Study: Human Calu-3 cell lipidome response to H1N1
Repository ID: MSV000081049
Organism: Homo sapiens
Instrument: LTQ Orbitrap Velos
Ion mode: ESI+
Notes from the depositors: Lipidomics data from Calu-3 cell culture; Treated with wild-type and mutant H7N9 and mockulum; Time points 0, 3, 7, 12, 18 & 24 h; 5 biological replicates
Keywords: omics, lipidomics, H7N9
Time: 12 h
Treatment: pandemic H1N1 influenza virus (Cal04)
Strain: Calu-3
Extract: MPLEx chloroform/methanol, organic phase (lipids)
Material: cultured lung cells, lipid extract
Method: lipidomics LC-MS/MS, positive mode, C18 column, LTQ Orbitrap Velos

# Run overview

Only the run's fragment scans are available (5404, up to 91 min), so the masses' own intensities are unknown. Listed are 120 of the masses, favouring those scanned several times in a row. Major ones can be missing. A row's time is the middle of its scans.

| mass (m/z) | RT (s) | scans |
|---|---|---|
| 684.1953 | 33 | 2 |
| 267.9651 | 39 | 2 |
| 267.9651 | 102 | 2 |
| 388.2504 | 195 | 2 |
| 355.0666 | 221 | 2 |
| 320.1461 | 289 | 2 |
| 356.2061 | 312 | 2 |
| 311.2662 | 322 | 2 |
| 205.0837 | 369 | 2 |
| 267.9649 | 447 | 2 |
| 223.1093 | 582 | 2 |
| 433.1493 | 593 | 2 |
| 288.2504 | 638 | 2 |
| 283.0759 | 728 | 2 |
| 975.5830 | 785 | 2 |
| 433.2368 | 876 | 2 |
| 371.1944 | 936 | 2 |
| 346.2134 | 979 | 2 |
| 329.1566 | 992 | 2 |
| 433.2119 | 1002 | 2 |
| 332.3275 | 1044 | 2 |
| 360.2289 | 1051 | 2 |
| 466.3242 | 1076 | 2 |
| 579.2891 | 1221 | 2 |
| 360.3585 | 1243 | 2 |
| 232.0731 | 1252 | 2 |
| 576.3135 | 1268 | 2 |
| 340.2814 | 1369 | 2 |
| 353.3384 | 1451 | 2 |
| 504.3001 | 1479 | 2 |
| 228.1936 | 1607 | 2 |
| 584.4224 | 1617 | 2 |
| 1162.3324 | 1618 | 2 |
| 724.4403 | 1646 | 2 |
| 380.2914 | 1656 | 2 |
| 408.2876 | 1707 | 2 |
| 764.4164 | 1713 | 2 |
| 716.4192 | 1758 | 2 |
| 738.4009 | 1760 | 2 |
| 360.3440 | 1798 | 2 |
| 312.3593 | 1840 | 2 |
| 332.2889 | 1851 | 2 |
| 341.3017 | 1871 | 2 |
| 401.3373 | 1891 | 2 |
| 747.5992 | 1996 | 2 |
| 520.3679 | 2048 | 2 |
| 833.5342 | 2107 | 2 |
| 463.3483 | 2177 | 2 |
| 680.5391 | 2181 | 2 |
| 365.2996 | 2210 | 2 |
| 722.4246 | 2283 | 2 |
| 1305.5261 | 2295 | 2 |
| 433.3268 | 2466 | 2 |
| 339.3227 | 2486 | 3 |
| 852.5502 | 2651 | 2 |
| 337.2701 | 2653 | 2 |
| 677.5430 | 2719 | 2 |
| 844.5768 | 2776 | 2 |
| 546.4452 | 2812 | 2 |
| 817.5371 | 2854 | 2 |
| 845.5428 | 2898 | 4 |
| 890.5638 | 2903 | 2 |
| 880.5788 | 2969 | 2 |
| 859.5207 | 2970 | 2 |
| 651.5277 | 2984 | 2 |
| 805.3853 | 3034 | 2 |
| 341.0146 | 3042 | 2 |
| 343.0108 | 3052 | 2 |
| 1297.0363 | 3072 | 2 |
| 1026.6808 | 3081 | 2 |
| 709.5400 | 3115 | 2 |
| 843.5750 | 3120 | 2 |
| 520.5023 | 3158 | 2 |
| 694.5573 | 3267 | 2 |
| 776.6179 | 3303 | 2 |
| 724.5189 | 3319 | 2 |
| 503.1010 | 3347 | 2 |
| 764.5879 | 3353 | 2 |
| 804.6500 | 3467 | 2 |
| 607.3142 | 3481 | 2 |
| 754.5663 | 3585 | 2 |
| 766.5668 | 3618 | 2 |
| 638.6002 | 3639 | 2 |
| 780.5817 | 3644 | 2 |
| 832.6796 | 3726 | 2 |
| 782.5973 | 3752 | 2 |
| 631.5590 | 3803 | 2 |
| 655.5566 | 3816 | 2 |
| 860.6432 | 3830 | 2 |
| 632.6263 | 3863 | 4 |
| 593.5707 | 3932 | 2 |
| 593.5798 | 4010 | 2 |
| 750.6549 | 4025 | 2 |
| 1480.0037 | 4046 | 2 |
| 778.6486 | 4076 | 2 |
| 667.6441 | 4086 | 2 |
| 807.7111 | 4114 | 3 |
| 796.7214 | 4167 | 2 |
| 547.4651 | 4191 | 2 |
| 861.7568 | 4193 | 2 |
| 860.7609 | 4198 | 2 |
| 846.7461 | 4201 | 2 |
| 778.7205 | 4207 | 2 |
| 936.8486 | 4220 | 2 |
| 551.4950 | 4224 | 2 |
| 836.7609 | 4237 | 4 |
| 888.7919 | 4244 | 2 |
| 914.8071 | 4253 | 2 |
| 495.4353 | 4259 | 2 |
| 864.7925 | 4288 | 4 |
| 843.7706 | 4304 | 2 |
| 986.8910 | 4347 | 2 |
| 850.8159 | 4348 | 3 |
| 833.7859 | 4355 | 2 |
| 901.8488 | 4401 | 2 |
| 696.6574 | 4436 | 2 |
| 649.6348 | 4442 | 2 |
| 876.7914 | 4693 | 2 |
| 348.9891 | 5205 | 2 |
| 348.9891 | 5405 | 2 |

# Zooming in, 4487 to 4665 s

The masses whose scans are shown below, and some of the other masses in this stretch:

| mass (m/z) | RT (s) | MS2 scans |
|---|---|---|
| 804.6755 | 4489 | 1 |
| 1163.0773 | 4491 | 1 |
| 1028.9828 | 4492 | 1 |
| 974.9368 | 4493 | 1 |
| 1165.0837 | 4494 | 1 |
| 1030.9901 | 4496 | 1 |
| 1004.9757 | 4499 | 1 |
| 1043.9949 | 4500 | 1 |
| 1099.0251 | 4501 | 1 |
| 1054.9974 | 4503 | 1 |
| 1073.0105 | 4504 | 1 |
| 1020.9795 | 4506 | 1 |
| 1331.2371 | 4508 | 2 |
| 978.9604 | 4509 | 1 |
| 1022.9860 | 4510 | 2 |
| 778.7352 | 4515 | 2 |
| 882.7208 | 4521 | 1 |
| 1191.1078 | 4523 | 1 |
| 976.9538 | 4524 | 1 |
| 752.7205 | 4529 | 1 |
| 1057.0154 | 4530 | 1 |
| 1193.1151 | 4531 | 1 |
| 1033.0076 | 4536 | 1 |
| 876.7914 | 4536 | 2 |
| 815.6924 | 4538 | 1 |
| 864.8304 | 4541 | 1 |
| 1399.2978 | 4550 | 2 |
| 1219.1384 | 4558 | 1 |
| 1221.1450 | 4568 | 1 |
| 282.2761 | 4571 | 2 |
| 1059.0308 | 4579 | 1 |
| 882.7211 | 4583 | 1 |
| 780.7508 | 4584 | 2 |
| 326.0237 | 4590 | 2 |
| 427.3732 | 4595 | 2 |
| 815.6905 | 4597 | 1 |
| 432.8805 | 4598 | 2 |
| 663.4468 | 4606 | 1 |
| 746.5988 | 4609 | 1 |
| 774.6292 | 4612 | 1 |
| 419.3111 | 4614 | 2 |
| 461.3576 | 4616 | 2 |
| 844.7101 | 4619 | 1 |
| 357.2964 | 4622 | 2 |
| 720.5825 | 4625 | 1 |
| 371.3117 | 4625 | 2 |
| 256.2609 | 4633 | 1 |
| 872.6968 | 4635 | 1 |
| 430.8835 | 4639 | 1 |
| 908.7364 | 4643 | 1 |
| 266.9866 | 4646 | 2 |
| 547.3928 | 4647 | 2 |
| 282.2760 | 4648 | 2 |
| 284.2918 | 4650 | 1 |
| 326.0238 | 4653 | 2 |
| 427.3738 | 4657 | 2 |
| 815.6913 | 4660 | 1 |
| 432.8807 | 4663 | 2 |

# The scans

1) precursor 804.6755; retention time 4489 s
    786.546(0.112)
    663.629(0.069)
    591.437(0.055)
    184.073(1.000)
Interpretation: ether phosphatidylcholine; PC O-38:0; C46H94NO7P; [M+H]+.

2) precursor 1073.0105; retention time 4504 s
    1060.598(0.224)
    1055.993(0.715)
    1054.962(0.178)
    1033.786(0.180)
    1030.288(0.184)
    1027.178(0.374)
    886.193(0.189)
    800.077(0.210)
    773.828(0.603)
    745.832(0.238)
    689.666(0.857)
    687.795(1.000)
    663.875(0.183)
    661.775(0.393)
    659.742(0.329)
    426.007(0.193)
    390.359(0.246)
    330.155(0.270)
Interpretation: Tentative composition C69H134NO6+.

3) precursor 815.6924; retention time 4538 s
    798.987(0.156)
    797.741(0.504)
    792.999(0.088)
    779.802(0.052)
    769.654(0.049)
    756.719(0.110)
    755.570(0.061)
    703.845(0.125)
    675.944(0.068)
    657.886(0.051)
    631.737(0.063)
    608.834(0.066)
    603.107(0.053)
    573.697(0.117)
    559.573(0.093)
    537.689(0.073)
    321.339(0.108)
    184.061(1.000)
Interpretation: Tentative composition C47H96N2O6P+.

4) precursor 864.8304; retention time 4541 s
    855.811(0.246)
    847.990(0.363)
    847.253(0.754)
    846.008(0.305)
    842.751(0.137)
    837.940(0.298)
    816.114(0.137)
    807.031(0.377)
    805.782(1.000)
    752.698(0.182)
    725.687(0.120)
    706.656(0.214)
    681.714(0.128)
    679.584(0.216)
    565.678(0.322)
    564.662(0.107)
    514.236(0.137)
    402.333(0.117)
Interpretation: Tentative composition C55H110NO5+.

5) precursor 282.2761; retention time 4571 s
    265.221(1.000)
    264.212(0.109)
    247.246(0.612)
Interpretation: Composition C18H36NO+; not identified further. This scan alone may not settle the call. Much of the strong signal is not assigned to this ion.

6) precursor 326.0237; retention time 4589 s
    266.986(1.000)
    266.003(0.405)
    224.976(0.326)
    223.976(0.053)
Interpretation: Mass differences fit C2H4O2 to 266.003. Formula candidates: C12H12N3O4S2+, score 0.55. Top candidate: [M+H]+ of C12H11N3O4S2. Under C12H12N3O4S2+: assigned product ions: 266.986 C10H7N2O3S2+, 266.003 C10H8N3O2S2+, 224.976 C8H5N2O2S2+.

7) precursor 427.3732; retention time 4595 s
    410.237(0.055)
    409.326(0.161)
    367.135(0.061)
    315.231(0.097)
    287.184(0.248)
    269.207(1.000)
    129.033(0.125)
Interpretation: Ion C26H51O4+, likely [M+H]+ of C26H50O4; structure open. Likely class: Fatty Acyls. This scan alone may not settle the call.
Peaks:
m/z 269.207 C16H29O3+
Chance of each structure for C26H50O4 [M+H]+:
bis(8-methylnonyl) hexanedioate, CC(C)CCCCCCCOC(=O)CCCCC(=O)OCCCCCCCC(C)C 19%
didecyl hexanedioate, CCCCCCCCCCOC(=O)CCCCC(=O)OCCCCCCCCCC 7%
bis(5-methyl-2-propan-2-ylhexyl) hexanedioate, CC(C)CCC(COC(=O)CCCCC(=O)OCC(CCC(C)C)C(C)C)C(C)C 3%
something else 71%

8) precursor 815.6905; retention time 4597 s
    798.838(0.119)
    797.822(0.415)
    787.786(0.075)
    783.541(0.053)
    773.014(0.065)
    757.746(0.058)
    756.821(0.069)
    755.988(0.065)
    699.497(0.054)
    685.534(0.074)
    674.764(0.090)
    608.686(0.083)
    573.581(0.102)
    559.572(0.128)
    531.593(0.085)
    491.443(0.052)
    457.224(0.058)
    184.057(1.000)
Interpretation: Tentative composition C47H96N2O6P+. This scan alone may not settle the call.

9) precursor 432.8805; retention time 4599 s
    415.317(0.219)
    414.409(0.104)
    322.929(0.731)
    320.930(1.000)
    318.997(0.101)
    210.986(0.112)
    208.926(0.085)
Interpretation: Likely inorganic or metal-containing ion. This scan alone may not settle the call.

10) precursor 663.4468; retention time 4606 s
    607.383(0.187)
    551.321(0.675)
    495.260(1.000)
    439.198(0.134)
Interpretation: [M+H]+ of C42H63O4P, probably Tris(2,4-di-tert-butylphenyl)phosphate, CC(C)(C)c1ccc(OP(=O)(Oc2ccc(C(C)(C)C)cc2C(C)(C)C)Oc2ccc(C(C)(C)C)cc2C(C)(C)C)c(C(C)(C)C)c1. Likely class: Organic phosphoric acids and derivatives.
Peaks:
m/z 607.383 C38H56O4P+
m/z 551.321 C34H48O4P+
m/z 495.260 C30H40O4P+
m/z 439.198 C26H32O4P+
Chance of each structure for C42H63O4P [M+H]+:
Tris(2,4-di-tert-butylphenyl)phosphate, CC(C)(C)c1ccc(OP(=O)(Oc2ccc(C(C)(C)C)cc2C(C)(C)C)Oc2ccc(C(C)(C)C)cc2C(C)(C)C)c(C(C)(C)C)c1 80%
tris(3,5-ditert-butylphenyl) phosphate, CC(C)(C)c1cc(OP(=O)(Oc2cc(C(C)(C)C)cc(C(C)(C)C)c2)Oc2cc(C(C)(C)C)cc(C(C)(C)C)c2)cc(C(C)(C)C)c1 4%
something else 16%

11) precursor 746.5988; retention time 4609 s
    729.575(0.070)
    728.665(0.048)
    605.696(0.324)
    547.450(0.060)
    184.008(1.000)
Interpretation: Tentative composition C42H85NO7P+. This scan alone may not settle the call.

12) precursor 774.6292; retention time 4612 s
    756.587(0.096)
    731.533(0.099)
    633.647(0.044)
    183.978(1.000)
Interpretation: Composition C44H89NO7P+; not identified further. This scan alone may not settle the call.

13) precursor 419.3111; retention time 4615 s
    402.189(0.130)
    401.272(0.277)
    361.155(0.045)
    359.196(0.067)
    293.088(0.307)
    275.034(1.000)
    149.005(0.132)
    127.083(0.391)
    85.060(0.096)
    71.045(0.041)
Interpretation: Composition C26H43O4+; not identified further. This scan alone may not settle the call. Much of the strong signal is not assigned to this ion.

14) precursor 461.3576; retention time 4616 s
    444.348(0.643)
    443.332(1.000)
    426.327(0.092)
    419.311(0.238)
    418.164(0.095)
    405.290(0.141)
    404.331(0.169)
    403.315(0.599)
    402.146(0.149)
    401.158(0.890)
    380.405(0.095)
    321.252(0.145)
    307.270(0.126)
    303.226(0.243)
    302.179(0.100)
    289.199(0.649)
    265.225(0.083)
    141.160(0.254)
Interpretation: Tentative composition C29H49O4+. This scan alone may not settle the call. Much of the strong signal is not assigned to this ion.

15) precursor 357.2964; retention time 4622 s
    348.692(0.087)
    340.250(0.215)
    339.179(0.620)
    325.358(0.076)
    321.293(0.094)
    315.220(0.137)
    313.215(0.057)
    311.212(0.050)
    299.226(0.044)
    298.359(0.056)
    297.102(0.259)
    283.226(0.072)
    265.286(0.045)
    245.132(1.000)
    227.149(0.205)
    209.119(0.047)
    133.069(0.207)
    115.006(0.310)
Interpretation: Composition C21H41O4+; not identified further. This scan alone may not settle the call. Much of the strong signal is not assigned to this ion.

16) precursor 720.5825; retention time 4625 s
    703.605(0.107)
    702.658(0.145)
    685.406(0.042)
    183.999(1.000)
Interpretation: Tentative composition C40H83NO7P+.
Peaks:
m/z 183.999 C3H7NO6P+

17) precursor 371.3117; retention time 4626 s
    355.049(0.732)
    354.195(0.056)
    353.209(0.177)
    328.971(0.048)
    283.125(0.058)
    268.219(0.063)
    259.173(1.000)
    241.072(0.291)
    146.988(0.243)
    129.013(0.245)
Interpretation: Composition C22H43O4+; not identified further. This scan alone may not settle the call. Much of the strong signal is not assigned to this ion.

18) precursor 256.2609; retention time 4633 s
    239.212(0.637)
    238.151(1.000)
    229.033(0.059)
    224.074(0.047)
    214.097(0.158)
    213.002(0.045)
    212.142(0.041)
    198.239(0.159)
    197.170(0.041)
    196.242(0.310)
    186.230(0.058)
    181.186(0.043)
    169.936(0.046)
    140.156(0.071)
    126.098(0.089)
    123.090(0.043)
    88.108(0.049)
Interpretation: Tentative composition C16H34NO+. Much of the strong signal is not assigned to this ion.

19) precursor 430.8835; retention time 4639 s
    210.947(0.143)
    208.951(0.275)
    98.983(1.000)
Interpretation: Likely inorganic or metal-containing ion.

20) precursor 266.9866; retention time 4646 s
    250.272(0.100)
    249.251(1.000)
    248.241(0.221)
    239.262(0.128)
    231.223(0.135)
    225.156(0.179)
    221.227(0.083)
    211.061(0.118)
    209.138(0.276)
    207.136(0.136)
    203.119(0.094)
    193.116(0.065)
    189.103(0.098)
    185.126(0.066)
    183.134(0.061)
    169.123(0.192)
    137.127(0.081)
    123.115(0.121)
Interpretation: Likely inorganic or metal-containing ion. This scan alone may not settle the call.

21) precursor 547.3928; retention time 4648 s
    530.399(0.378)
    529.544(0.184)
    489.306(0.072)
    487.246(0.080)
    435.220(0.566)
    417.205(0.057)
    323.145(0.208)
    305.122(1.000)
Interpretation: Composition C33H55O6+; not identified further. This scan alone may not settle the call. Much of the strong signal is not assigned to this ion.

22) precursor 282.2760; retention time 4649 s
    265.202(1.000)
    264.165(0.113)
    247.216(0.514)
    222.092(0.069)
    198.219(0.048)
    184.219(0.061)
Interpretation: Composition C18H36NO+; not identified further. This scan alone may not settle the call. Much of the strong signal is not assigned to this ion.

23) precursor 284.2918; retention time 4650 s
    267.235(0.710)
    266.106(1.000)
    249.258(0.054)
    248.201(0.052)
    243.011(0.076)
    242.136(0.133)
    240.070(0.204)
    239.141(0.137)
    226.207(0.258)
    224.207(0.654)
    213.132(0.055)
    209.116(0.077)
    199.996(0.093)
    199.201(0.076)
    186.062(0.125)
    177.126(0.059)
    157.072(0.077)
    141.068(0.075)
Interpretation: Tentative composition C18H38NO+. Much of the strong signal is not assigned to this ion.

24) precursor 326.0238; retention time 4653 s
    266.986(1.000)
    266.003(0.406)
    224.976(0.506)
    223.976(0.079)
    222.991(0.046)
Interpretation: Mass differences fit C2H4O2 to 266.003. Formula candidates: C12H12N3O4S2+, score 0.16.

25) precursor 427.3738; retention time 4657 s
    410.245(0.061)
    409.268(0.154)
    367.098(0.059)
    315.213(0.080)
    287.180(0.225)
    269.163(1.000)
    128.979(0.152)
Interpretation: Composition C26H51O4+; not identified further. This scan alone may not settle the call. Much of the strong signal is not assigned to this ion.

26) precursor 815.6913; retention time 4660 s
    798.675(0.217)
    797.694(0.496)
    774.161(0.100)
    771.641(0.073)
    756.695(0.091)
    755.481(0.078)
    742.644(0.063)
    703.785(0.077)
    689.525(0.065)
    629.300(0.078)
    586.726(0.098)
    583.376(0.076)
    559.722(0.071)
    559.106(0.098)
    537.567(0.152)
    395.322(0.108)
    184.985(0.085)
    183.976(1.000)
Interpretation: Tentative composition C47H96N2O6P+. This scan alone may not settle the call.

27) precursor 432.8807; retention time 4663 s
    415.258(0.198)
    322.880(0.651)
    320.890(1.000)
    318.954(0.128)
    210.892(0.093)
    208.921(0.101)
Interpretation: Likely inorganic or metal-containing ion.

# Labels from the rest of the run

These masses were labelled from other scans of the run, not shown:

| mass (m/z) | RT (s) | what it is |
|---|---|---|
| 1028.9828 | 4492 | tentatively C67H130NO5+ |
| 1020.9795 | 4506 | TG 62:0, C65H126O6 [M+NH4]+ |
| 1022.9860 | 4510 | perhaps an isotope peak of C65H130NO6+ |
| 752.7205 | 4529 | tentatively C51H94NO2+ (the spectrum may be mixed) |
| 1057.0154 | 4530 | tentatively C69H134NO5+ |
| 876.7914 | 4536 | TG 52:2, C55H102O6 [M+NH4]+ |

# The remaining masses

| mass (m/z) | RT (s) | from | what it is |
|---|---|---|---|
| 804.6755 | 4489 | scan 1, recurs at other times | PC O-38:0, C46H94NO7P [M+H]+ (perhaps background, or a peak's tail) |
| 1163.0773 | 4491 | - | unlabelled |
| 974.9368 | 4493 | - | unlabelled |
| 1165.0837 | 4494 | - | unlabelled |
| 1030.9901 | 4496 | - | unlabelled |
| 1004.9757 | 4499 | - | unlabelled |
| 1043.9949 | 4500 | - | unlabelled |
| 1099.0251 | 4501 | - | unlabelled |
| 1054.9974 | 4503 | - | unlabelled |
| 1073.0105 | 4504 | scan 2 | tentatively C69H134NO6+ |
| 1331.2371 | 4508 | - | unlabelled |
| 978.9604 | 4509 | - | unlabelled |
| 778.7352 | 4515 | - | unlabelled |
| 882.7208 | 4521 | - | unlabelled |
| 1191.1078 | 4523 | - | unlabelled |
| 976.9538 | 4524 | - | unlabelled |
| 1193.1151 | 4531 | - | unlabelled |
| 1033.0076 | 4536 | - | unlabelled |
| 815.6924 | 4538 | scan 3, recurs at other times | tentatively C47H96N2O6P+ (perhaps background, or a peak's tail) |
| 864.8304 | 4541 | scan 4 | tentatively C55H110NO5+ |
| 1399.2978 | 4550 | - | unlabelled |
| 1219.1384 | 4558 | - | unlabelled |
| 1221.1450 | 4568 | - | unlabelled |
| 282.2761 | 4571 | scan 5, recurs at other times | probably C18H36NO+ (the spectrum may be mixed) (perhaps background, or a peak's tail) |
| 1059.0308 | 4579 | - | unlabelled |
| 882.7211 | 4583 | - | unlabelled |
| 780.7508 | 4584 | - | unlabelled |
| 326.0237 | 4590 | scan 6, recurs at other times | unlabelled (perhaps background, or a peak's tail) |
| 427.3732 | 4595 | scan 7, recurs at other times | probably C26H50O4 [M+H]+ (perhaps background, or a peak's tail) |
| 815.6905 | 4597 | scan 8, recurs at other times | tentatively C47H96N2O6P+ (perhaps background, or a peak's tail) |
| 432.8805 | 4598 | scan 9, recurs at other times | probably an inorganic or metal-containing ion (perhaps background, or a peak's tail) |
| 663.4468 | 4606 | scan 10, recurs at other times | likely Tris(2,4-di-tert-butylphenyl)phosphate, C42H63O4P [M+H]+, usually a lab contaminant (perhaps background, or a peak's tail) |
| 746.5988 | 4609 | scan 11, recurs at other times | tentatively C42H85NO7P+ (perhaps background, or a peak's tail) |
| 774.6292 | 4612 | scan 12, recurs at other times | probably C44H89NO7P+ (perhaps background, or a peak's tail) |
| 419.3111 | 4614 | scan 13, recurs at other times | probably C26H43O4+ (the spectrum may be mixed) (perhaps background, or a peak's tail) |
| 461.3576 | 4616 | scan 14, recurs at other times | tentatively C29H49O4+ (the spectrum may be mixed) (perhaps background, or a peak's tail) |
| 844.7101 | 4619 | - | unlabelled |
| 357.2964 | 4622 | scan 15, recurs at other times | probably C21H41O4+ (the spectrum may be mixed) (perhaps background, or a peak's tail) |
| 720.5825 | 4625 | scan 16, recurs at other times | tentatively C40H83NO7P+ (perhaps background, or a peak's tail) |
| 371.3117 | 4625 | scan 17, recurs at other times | probably C22H43O4+ (the spectrum may be mixed) (perhaps background, or a peak's tail) |
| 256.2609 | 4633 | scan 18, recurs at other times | tentatively C16H34NO+ (the spectrum may be mixed) (perhaps background, or a peak's tail) |
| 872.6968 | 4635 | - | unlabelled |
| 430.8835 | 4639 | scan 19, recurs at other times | probably an inorganic or metal-containing ion (perhaps background, or a peak's tail) |
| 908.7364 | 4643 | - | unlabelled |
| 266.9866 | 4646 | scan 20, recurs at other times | probably an inorganic or metal-containing ion (perhaps background, or a peak's tail) |
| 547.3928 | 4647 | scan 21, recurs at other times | probably C33H55O6+ (the spectrum may be mixed) (perhaps background, or a peak's tail) |
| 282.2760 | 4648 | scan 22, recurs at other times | probably C18H36NO+ (the spectrum may be mixed) (perhaps background, or a peak's tail) |
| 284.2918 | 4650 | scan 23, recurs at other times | tentatively C18H38NO+ (the spectrum may be mixed) (perhaps background, or a peak's tail) |
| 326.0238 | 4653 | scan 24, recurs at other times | unlabelled (perhaps background, or a peak's tail) |
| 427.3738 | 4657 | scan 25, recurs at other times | probably C26H51O4+ (the spectrum may be mixed) (perhaps background, or a peak's tail) |
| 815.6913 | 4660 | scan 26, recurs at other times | tentatively C47H96N2O6P+ (perhaps background, or a peak's tail) |
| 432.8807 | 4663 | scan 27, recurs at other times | probably an inorganic or metal-containing ion (perhaps background, or a peak's tail) |